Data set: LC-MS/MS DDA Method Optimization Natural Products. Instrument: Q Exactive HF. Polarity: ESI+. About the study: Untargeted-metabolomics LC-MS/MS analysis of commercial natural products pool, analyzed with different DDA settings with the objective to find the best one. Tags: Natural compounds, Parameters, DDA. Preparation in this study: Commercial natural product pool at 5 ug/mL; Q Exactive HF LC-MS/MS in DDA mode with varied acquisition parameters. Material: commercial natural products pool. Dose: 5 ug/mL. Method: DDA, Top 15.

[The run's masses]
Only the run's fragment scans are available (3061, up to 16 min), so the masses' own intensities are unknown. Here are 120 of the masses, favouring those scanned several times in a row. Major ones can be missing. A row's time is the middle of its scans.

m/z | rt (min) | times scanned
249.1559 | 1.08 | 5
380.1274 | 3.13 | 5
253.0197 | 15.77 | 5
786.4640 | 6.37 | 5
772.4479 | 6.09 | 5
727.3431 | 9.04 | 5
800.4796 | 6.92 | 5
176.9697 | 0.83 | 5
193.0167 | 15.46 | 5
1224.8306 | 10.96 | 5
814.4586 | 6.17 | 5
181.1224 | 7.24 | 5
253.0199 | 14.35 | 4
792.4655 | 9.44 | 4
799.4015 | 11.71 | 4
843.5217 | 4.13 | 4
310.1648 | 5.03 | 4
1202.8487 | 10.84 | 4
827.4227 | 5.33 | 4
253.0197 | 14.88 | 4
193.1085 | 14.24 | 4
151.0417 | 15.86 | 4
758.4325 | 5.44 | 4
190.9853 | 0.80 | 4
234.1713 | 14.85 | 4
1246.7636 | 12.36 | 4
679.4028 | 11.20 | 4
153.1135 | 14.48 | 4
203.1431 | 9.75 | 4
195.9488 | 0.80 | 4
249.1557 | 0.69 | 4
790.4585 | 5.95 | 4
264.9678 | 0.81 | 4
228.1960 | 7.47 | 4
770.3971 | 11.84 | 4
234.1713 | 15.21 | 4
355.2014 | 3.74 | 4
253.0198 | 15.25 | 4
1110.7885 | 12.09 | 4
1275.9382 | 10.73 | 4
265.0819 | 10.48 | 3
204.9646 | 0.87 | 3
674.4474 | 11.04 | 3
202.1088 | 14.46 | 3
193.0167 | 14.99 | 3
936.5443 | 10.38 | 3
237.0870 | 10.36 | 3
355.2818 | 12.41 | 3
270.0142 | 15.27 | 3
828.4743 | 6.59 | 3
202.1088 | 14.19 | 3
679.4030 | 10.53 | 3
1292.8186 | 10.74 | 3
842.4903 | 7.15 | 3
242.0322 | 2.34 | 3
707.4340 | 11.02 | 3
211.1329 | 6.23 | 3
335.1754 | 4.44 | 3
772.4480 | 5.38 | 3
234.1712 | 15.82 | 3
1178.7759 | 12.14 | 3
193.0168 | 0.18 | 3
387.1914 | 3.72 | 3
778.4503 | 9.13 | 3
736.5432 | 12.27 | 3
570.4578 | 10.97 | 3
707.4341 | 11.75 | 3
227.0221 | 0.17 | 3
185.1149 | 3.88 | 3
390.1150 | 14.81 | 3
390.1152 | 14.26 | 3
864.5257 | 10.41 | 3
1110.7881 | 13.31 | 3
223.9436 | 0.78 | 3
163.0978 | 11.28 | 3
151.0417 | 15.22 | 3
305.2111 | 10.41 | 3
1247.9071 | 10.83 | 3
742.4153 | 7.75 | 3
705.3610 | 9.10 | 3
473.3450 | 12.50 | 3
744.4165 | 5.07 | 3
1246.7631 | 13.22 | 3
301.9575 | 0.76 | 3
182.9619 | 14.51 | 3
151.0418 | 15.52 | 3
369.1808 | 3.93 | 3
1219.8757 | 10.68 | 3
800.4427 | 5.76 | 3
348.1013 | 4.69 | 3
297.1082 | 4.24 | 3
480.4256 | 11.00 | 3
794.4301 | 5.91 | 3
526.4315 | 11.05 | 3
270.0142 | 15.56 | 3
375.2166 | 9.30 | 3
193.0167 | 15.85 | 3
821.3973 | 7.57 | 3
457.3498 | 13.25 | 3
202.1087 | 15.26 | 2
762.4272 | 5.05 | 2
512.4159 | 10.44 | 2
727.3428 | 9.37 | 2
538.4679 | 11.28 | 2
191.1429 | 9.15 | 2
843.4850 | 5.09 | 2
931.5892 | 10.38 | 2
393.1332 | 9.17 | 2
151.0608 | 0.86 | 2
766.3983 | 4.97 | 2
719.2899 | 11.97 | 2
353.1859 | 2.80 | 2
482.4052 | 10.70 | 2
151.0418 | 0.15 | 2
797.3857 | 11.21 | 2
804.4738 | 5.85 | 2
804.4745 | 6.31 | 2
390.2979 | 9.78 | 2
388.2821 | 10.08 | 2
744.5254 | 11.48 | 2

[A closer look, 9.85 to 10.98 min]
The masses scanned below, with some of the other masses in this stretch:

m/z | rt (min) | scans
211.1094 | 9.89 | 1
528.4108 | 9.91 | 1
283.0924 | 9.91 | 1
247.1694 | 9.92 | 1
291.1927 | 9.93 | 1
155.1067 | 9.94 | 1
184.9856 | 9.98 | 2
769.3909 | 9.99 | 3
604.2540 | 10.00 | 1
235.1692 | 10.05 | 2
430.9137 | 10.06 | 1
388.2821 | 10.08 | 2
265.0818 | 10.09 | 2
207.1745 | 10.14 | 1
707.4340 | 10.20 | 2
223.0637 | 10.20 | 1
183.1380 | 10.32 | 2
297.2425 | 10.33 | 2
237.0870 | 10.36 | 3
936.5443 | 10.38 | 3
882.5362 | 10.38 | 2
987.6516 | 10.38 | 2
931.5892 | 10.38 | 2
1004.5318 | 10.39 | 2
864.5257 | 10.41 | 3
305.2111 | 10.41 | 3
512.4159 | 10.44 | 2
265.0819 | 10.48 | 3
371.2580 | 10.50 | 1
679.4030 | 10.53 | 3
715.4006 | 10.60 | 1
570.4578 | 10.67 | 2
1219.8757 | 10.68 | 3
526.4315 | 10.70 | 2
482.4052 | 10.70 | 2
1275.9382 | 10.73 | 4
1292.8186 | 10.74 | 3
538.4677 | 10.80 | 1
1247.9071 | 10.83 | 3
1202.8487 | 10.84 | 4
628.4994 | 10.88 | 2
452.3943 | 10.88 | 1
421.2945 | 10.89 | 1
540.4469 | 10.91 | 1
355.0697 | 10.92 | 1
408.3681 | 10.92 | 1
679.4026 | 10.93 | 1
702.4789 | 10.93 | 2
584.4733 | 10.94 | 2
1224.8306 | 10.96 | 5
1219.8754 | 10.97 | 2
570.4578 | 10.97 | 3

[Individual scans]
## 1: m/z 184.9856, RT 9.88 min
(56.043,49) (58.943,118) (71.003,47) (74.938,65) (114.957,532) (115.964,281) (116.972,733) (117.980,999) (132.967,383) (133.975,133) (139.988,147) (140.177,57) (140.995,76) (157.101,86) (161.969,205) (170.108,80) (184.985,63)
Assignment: Likely inorganic or metal-containing ion.

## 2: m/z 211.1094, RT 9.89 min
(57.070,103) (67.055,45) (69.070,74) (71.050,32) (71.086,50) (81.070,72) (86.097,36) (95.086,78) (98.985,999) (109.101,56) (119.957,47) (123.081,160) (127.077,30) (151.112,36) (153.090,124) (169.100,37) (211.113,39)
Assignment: Tentative composition C8H20O4P+.
Peaks:
- 57.070: C4H9+
- 67.055: C5H7+
- 69.070: C5H9+
- 71.086: C5H11+
- 81.070: C6H9+
- 95.086: C7H11+
- 98.985: H4O4P+
- 109.101: C8H13+
- 123.081: C8H11O+

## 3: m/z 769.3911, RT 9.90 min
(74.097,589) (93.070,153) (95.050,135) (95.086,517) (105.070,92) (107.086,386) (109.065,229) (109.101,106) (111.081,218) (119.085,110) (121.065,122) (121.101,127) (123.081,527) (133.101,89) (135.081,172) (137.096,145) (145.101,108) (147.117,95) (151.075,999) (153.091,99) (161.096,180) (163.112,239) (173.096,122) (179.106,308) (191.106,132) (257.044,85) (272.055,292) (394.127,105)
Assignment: Likely formula C41H56N2O12 ([M+H]+, ion C41H57N2O12+).
Peaks:
- 74.097: C4H12N+
- 93.070: C7H9+
- 95.050: C6H7O+
- 95.086: C7H11+
- 105.070: C8H9+
- 107.086: C8H11+
- 109.065: C7H9O+
- 109.101: C8H13+
- 111.081: C7H11O+
- 119.085: C9H11+
- 121.065: C8H9O+
- 121.101: C9H13+
- 123.081: C8H11O+
- 133.101: C10H13+
- 135.081: C9H11O+
- 137.096: C9H13O+
- 145.101: C11H13+
- 147.117: C11H15+
- 151.075: C9H11O2+
- 153.091: C9H13O2+
- 161.096: C11H13O+
- 163.112: C11H15O+
- 173.096: C12H13O+
- 179.106: C11H15O2+
- 191.106: C12H15O2+
- 257.044: C14H9O5+
- 272.055: C14H10NO5+
- 394.127: C19H22O9+•
Ranked candidates for C41H56N2O12 [M+H]+:
- CCN(CC)C(=O)COc1cc2c(O)c3c(O)c(C)c4c(c13)C(=O)C(C)(OC=CC(OC)C(C)C(O)C(C)C(O)C(C)C(O)C(C)C=CC=C(C)C(=O)N2)O4: 29%
- CCCNCc1c2c(O)c3c(O)c(C)c4c(c3c1O)C(=O)C(C)(OC=CC(OC)C(C)C(OC(C)=O)C(C)C(O)C(C)C(O)C(C)C=CC=C(C)C(=O)N2)O4: 7%
- none of these: 64%

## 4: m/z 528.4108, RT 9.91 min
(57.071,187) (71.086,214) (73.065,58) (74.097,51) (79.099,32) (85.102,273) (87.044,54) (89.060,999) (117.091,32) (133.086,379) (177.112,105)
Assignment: [M+NH4]+ of C26H54O9; probably CCCCCCCCCCOCCOCCOCCOCCOCCOCCOCCOCCO or a near isomer. Class: Organooxygen compounds.
Peaks:
- 57.071: C4H9+
- 71.086: C5H11+
- 73.065: C4H9O+
- 85.102: C6H13+
- 87.044: C4H7O2+
- 89.060: C4H9O2+
- 133.086: C6H13O3+
- 177.112: C8H17O4+

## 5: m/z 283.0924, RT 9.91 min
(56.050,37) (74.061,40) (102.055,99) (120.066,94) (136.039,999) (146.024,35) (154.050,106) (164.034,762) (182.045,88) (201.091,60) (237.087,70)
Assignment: Tentatively N-(3-formamido-2-hydroxybenzoyl)-l-threonine, CC(O)C(NC(=O)c1cccc(NC=O)c1O)C(=O)O or a related isomer (C12H14N2O6, [M+H]+).
Peaks:
- 102.055: C4H8NO2+
- 120.066: C4H10NO3+
- 136.039: C7H6NO2+
- 154.050: C7H8NO3+
- 164.034: C8H6NO3+
- 182.045: C8H8NO4+
- 237.087: C11H13N2O4+ (loss of CH2O2)
Ranked candidates for C12H14N2O6 [M+H]+:
- N-(3-formamido-2-hydroxybenzoyl)-l-threonine, CC(O)C(NC(=O)c1cccc(NC=O)c1O)C(=O)O: 29%
- COC(=O)C(CO)NC(=O)c1cccc(NC=O)c1O: 5%
- CC(OC(=O)c1cccc(NC=O)c1O)C(N)C(=O)O (in silico): 4%
- none of these: 62%

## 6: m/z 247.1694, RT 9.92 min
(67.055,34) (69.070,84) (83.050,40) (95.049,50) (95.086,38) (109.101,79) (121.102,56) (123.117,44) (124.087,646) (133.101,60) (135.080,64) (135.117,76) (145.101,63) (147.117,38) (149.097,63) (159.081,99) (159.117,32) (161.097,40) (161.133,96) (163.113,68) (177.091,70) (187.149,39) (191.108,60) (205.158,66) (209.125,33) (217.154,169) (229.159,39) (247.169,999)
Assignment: Ion formula C16H23O2+; adduct and structure open.

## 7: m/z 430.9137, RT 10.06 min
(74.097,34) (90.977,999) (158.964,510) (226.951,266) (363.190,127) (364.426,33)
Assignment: Likely salt cluster ion.

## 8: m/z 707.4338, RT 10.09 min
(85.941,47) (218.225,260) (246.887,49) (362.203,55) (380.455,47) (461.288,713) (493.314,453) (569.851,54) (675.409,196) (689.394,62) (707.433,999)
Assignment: Tentatively CCC1(C2OC(C3OC(O)(CO)C(C)CC3C)CC2C)CCC(C2(C)CCC3(CC(O)C(C)C(C(C)C(OC)C(C)C(=O)OC)O3)O2)O1 or a related isomer (C37H64O11, [M+Na]+). Class: Fatty Acyls.
Peaks:
- 461.288: C25H42NaO6+
- 493.314: C26H46NaO7+
- 675.409: C36H60NaO10+ (loss of CH4O)
- 707.433: C37H64NaO11+ (precursor)
Ranked candidates for C37H64O11 [M+Na]+:
- CCC1(C2OC(C3OC(O)(CO)C(C)CC3C)CC2C)CCC(C2(C)CCC3(CC(O)C(C)C(C(C)C(OC)C(C)C(=O)OC)O3)O2)O1: 11%
- CCC1(C2OC(C3OC(CO)(OC)C(C)CC3C)CC2C)CCC(C2(C)CCC3(CC(O)C(C)C(C(C)C(OC)C(C)C(=O)O)O3)O2)O1: 11%
- Kijimicin, CCC(O)C1(C)CC(C)C(O)(C2CC(C)C(C3(C)CCC(C4CCC5(O4)OC(C(C)C(OC)C(C)C(=O)O)C(C)C(OC)C5C)O3)O2)O1: 3%
- none of these: 75%

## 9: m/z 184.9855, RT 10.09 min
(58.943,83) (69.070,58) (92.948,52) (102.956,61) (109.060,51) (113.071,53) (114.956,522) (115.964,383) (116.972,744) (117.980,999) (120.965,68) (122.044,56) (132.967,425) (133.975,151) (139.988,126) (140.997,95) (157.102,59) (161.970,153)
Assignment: Likely inorganic or metal-containing ion.

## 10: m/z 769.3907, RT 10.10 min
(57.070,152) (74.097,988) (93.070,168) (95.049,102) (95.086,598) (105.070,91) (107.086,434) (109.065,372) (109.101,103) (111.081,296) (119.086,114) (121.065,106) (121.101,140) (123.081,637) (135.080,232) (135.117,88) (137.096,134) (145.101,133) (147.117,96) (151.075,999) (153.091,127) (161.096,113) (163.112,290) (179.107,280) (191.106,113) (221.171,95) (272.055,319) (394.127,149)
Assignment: Likely formula C41H56N2O12 ([M+H]+, ion C41H57N2O12+).
Peaks:
- 57.070: C4H9+
- 74.097: C4H12N+
- 93.070: C7H9+
- 95.049: C6H7O+
- 95.086: C7H11+
- 105.070: C8H9+
- 107.086: C8H11+
- 109.065: C7H9O+
- 109.101: C8H13+
- 111.081: C7H11O+
- 119.086: C9H11+
- 121.065: C8H9O+
- 121.101: C9H13+
- 123.081: C8H11O+
- 135.080: C9H11O+
- 135.117: C10H15+
- 137.096: C9H13O+
- 145.101: C11H13+
- 147.117: C11H15+
- 151.075: C9H11O2+
- 153.091: C9H13O2+
- 161.096: C11H13O+
- 163.112: C11H15O+
- 179.107: C11H15O2+
- 191.106: C12H15O2+
- 394.127: C19H22O9+•
Ranked candidates for C41H56N2O12 [M+H]+:
- CCN(CC)C(=O)COc1cc2c(O)c3c(O)c(C)c4c(c13)C(=O)C(C)(OC=CC(OC)C(C)C(O)C(C)C(O)C(C)C(O)C(C)C=CC=C(C)C(=O)N2)O4: 29%
- CCCNCc1c2c(O)c3c(O)c(C)c4c(c3c1O)C(=O)C(C)(OC=CC(OC)C(C)C(OC(C)=O)C(C)C(O)C(C)C(O)C(C)C=CC=C(C)C(=O)N2)O4: 7%
- none of these: 64%

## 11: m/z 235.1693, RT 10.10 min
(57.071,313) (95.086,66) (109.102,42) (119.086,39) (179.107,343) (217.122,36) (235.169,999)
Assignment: Tentatively 3,5-Ditert-butyl-4-hydroxybenzaldehyde, CC(C)(C)c1cc(C=O)cc(C(C)(C)C)c1O or a related isomer (C15H22O2, [M+H]+).
Peaks:
- 57.071: C4H9+
- 95.086: C7H11+
- 109.102: C8H13+
- 119.086: C9H11+
- 179.107: C11H15O2+ (loss of C4H8)
- 235.169: C15H23O2+ (precursor)
Ranked candidates for C15H22O2 [M+H]+:
- 3,5-Ditert-butyl-4-hydroxybenzaldehyde, CC(C)(C)c1cc(C=O)cc(C(C)(C)C)c1O: 29%
- 3,5-Di-tert-butylsalicylaldehyde, CC(C)(C)c1cc(C=O)c(O)c(C(C)(C)C)c1: 6%
- none of these: 65%

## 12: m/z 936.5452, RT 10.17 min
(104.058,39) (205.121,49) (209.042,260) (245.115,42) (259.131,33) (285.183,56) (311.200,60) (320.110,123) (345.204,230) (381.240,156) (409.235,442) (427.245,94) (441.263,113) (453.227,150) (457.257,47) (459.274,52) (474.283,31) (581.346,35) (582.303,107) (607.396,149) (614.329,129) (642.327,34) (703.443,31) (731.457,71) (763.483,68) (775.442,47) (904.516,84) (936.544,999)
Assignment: [M+Na]+ of C51H79NO13, probably Rapamycin, COC1CC2CCC(C)C(O)(O2)C(=O)C(=O)N2CCCCC2C(=O)OC(C(C)CC2CCC(O)C(OC)C2)CC(=O)C(C)C=C(C)C(O)C(OC)C(=O)C(C)CC(C)C=CC=CC=C1C.
Peaks:
- 205.121: C11H18NaO2+
- 209.042: C8H10NaO5+
- 245.115: C13H18NaO3+
- 259.131: C14H20NaO3+
- 285.183: C17H26NaO2+
- 320.110: C14H19NNaO6+
- 345.204: C19H30NaO4+
- 381.240: C23H34NaO3+
- 409.235: C24H34NaO4+
- 427.245: C24H36NaO5+
- 453.227: C27H33O6+
- 457.257: C25H38NaO6+
- 474.283: C25H41NNaO6+
- 581.346: C33H50NaO7+
- 607.396: C36H56NaO6+
- 703.443: C40H63O10+
- 775.442: C44H64NaO10+
- 936.544: C51H79NNaO13+ (precursor)
Ranked candidates for C51H79NO13 [M+Na]+:
- Rapamycin, COC1CC2CCC(C)C(O)(O2)C(=O)C(=O)N2CCCCC2C(=O)OC(C(C)CC2CCC(O)C(OC)C2)CC(=O)C(C)C=C(C)C(O)C(OC)C(=O)C(C)CC(C)C=CC=CC=C1C: 71%
- COC1CC2CCC(C)C(OC)(O2)C(=O)C(=O)N2CCCCC2C(=O)OC(C(C)CC2CCC(O)C(OC)C2)CC(=O)C(C)C=C(C)C(O)C(OC)C(=O)C(C)CCC=CC=CC=C1C: 4%
- COC1CC2CCC(C)C(O)(O2)C(=O)C(=O)N2CCCCC2C(=O)OC(C(C)CC2CCC(O)C(CO)C2)CC(=O)C(C)=CC(C)C(O)C(OC)C(=O)C(C)CC(C)C=CC=CC=C1C: 3%
- none of these: 22%

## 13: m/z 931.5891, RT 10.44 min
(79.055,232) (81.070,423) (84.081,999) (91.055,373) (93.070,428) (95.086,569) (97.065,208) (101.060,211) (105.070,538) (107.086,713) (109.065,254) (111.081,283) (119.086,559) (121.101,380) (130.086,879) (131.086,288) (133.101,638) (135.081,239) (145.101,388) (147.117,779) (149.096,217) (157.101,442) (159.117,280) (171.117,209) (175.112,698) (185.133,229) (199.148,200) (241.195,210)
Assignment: This mass peaks at the same time as that of scan 12, and the two masses fit one molecule, C51H79NO13, as [M+Na]+ there and [M+NH4]+ here. [M+NH4]+ of C51H79NO13, probably Rapamycin, COC1CC2CCC(C)C(O)(O2)C(=O)C(=O)N2CCCCC2C(=O)OC(C(C)CC2CCC(O)C(OC)C2)CC(=O)C(C)C=C(C)C(O)C(OC)C(=O)C(C)CC(C)C=CC=CC=C1C. Class: Peptidomimetics.
Peaks:
- 79.055: C6H7+
- 81.070: C6H9+
- 84.081: C5H10N+ tetrahydropyridinium (piperidine type)
- 91.055: C7H7+
- 93.070: C7H9+
- 95.086: C7H11+
- 97.065: C6H9O+
- 101.060: C5H9O2+
- 105.070: C8H9+
- 107.086: C8H11+
- 109.065: C7H9O+
- 111.081: C7H11O+
- 119.086: C9H11+
- 121.101: C9H13+
- 130.086: C6H12NO2+
- 131.086: C10H11+
- 133.101: C10H13+
- 135.081: C9H11O+
- 145.101: C11H13+
- 147.117: C11H15+
- 149.096: C10H13O+
- 157.101: C12H13+
- 159.117: C12H15+
- 171.117: C13H15+
- 175.112: C12H15O+
- 185.133: C14H17+
- 199.148: C15H19+
- 241.195: C18H25+
Ranked candidates for C51H79NO13 [M+NH4]+:
- Rapamycin, COC1CC2CCC(C)C(O)(O2)C(=O)C(=O)N2CCCCC2C(=O)OC(C(C)CC2CCC(O)C(OC)C2)CC(=O)C(C)C=C(C)C(O)C(OC)C(=O)C(C)CC(C)C=CC=CC=C1C: 78%
- Seco Rapamycin, COC(CC1CCC(C)C(O)(C(=O)C(=O)N2CCCCC2C(=O)O)O1)C(C)=CC=CC=CC(C)CC(C)C(=O)C(OC)C(O)C(C)=CC(C)C(=O)C=CC(C)CC1CCC(O)C(OC)C1: 4%
- none of these: 18%

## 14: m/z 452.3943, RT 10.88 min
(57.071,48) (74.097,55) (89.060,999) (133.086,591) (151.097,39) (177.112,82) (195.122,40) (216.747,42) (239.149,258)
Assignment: [M+NH4]+ of C24H50O6; probably CCCCCCCCCCCCCCOCCOCCOCCOCCOCCO or a near isomer.
Peaks:
- 57.071: C4H9+
- 239.149: C10H23O6+

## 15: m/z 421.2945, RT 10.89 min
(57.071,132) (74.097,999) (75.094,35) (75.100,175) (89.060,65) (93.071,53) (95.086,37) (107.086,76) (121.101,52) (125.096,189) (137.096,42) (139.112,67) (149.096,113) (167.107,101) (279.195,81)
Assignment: Tentative composition C25H41O5+. A better scan would help confirm this. Some main peaks are unassigned, so the spectrum may be mixed.

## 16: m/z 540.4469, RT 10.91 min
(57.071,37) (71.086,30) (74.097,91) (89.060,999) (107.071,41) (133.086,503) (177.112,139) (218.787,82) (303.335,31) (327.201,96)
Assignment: Tentatively CCCCCCCCCCCCCCOCCOCCOCCOCCOCCOCCOCCO or a related isomer (C28H58O8, [M+NH4]+).
Peaks:
- 107.071: C4H11O3+
- 327.201: C14H31O8+

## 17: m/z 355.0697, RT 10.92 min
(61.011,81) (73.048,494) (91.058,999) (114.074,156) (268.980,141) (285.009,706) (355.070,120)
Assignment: Likely siloxane background ion.

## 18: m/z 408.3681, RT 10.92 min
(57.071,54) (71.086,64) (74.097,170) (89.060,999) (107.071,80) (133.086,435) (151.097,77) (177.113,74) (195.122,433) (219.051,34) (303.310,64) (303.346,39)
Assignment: Tentatively 2-[2-[2-(2-tetradecoxyethoxy)ethoxy]ethoxy]ethanol, CCCCCCCCCCCCCCOCCOCCOCCOCCO or a related isomer (C22H46O5, [M+NH4]+).
Peaks:
- 57.071: C4H9+
- 71.086: C5H11+
- 107.071: C4H11O3+
- 151.097: C6H15O4+
- 195.122: C8H19O5+

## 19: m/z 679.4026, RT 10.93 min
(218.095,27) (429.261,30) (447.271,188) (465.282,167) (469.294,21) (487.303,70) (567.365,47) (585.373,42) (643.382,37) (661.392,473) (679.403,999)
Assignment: Tentatively Monensin B, COC(C(C)C(=O)O)C(C)C1OC2(CCC(C)(C3CCC(C)(C4OC(C5OC(O)(CO)C(C)CC5C)CC4C)O3)O2)CC(O)C1C or a related isomer (C35H60O11, [M+Na]+).
Peaks:
- 429.261: C24H38NaO5+
- 447.271: C24H40NaO6+
- 465.282: C24H42NaO7+
- 469.294: C27H42NaO5+
- 487.303: C27H44NaO6+
- 661.392: C35H58NaO10+ (loss of H2O)
- 679.403: C35H60NaO11+ (precursor)
Ranked candidates for C35H60O11 [M+Na]+:
- Monensin B, COC(C(C)C(=O)O)C(C)C1OC2(CCC(C)(C3CCC(C)(C4OC(C5OC(O)(CO)C(C)CC5C)CC4C)O3)O2)CC(O)C1C: 43%
- none of these: 57%

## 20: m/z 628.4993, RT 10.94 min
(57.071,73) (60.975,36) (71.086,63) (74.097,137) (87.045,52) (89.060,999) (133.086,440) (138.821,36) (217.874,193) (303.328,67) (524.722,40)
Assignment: Tentatively CCCCCCCCCCCCCCOCCOCCOCCOCCOCCOCCOCCOCCOCCO or a related isomer (C32H66O10, [M+NH4]+).
Peaks:
- 57.071: C4H9+
- 71.086: C5H11+
- 87.045: C4H7O2+
- 89.060: C4H9O2+
- 133.086: C6H13O3+

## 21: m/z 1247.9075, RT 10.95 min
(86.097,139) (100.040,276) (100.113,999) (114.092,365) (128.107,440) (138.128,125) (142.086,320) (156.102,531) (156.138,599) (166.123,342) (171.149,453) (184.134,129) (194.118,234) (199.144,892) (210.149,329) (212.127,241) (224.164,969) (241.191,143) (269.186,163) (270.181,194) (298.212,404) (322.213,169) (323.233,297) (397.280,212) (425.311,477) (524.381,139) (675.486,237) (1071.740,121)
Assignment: Likely formula C64H115N11O12 ([M+NH4]+, ion C64H119N12O12+).
Peaks:
- 86.097: C5H12N+
- 100.040: C4H6NO2+
- 100.113: C6H14N+
- 114.092: C6H12NO+
- 128.107: C7H14NO+
- 138.128: C9H16N+
- 142.086: C7H12NO2+
- 156.102: C8H14NO2+
- 156.138: C9H18NO+
- 166.123: C10H16NO+
- 171.149: C9H19N2O+
- 184.134: C10H18NO2+
- 194.118: C11H16NO2+
- 199.144: C10H19N2O2+
- 210.149: C12H20NO2+
- 212.127: C9H16N4O2+•
- 224.164: C13H22NO2+
- 241.191: C13H25N2O2+
- 269.186: C14H25N2O3+
- 270.181: C13H24N3O3+
- 298.212: C13H26N6O2+•
- 322.213: C17H28N3O3+
- 323.233: C18H31N2O3+
- 1071.740: C55H97N11O10+•
Ranked candidates for C64H115N11O12 [M+NH4]+:
- CC=CCC(C)C(O)C1C(=O)NC(CC)C(=O)N(C)CC(=O)N(C)C(CC(C)C)C(=O)NC(C(C)C)C(=O)N(C)C(CC(C)C)C(=O)NC(C(C)C)C(=O)NC(C)C(=O)N(C)C(CC(C)C)C(=O)N(C)C(CC(C)C)C(=O)N(C)C(C(C)C)C(=O)N1C: 19%
- CC=CCC(C)C(O)C1C(=O)NC(CCC)C(=O)N(C)CC(=O)N(C)C(CC(C)C)C(=O)NC(CC(C)C)C(=O)N(C)C(CC(C)C)C(=O)NC(C)C(=O)NC(C)C(=O)N(C)C(CC(C)C)C(=O)N(C)C(CC(C)C)C(=O)N(C)C(C(C)C)C(=O)N1C: 3%
- none of these: 78%

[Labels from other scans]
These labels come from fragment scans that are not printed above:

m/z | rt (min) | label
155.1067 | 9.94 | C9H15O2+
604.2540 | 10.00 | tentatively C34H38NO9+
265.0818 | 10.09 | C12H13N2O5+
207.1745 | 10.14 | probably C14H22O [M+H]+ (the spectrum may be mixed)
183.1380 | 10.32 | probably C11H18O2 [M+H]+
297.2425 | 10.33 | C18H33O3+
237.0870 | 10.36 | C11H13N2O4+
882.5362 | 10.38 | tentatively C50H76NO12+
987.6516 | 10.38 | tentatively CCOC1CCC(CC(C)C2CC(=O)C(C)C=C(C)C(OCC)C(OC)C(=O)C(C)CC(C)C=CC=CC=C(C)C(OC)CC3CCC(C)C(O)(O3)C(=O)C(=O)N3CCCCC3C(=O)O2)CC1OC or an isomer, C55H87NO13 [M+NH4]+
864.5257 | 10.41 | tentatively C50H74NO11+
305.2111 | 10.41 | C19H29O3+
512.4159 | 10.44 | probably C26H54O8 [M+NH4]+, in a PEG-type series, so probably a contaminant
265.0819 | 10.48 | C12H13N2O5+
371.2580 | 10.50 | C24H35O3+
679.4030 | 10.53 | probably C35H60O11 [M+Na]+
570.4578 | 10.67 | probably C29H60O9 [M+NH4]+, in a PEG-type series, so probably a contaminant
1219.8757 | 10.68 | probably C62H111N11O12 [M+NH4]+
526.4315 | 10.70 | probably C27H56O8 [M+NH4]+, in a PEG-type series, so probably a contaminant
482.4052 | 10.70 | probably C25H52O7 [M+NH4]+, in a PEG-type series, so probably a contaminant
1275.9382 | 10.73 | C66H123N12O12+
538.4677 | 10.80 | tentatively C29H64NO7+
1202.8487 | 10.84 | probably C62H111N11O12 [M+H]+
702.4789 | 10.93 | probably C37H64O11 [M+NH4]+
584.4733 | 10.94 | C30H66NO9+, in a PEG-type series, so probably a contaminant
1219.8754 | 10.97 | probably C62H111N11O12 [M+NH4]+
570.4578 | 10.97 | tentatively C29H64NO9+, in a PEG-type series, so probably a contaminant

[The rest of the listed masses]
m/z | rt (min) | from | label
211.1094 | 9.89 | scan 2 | tentatively C8H20O4P+
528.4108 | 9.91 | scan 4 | likely CCCCCCCCCCOCCOCCOCCOCCOCCOCCOCCOCCO or an isomer, C26H54O9 [M+NH4]+, usually a lab contaminant
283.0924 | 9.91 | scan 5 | tentatively N-(3-formamido-2-hydroxybenzoyl)-l-threonine or an isomer, C12H14N2O6 [M+H]+
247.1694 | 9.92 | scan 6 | probably C16H23O2+
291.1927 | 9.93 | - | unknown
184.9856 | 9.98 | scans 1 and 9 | probably an inorganic or metal-containing ion
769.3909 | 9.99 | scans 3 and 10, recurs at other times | probably C41H56N2O12 [M+H]+ (perhaps background, or a peak's tail)
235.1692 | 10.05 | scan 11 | tentatively 3,5-Ditert-butyl-4-hydroxybenzaldehyde or an isomer, C15H22O2 [M+H]+, usually a lab contaminant
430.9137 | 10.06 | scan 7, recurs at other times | probably a salt cluster ion (perhaps background, or a peak's tail)
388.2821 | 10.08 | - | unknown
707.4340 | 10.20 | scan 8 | tentatively CCC1(C2OC(C3OC(O)(CO)C(C)CC3C)CC2C)CCC(C2(C)CCC3(CC(O)C(C)C(C(C)C(OC)C(C)C(=O)OC)O3)O2)O1 or an isomer, C37H64O11 [M+Na]+
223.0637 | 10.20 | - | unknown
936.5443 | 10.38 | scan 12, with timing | probably [M+Na]+ of the molecule that gives 931.5892 (likely Rapamycin)
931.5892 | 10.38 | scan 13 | likely Rapamycin, C51H79NO13 [M+NH4]+
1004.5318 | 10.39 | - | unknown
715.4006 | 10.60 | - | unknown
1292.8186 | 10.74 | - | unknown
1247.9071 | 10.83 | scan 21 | probably C64H115N11O12 [M+NH4]+
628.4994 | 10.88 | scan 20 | tentatively CCCCCCCCCCCCCCOCCOCCOCCOCCOCCOCCOCCOCCOCCO or an isomer, C32H66O10 [M+NH4]+, usually a lab contaminant
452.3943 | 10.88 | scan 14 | likely CCCCCCCCCCCCCCOCCOCCOCCOCCOCCO or an isomer, C24H50O6 [M+NH4]+, usually a lab contaminant
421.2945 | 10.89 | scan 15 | tentatively C25H41O5+ (the spectrum may be mixed)
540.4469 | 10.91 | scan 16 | tentatively CCCCCCCCCCCCCCOCCOCCOCCOCCOCCOCCOCCO or an isomer, C28H58O8 [M+NH4]+, usually a lab contaminant
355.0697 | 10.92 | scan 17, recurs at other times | probably a siloxane background ion (perhaps background, or a peak's tail)
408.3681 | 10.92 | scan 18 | tentatively 2-[2-[2-(2-tetradecoxyethoxy)ethoxy]ethoxy]ethanol or an isomer, C22H46O5 [M+NH4]+, usually a lab contaminant
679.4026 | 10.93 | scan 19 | tentatively Monensin B or an isomer, C35H60O11 [M+Na]+
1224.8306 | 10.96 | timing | probably [M+Na]+ of the molecule that gives 1219.8754 (C62H111N11O12)

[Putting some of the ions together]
- At 10.38 min, 2 masses probably come from one molecule, likely Rapamycin (C51H79NO13): 931.5892 [M+NH4]+ and 936.5443 [M+Na]+.
- At 10.97 min, 2 masses probably come from one molecule, C62H111N11O12: 1219.8754 [M+NH4]+ and 1224.8306 [M+Na]+.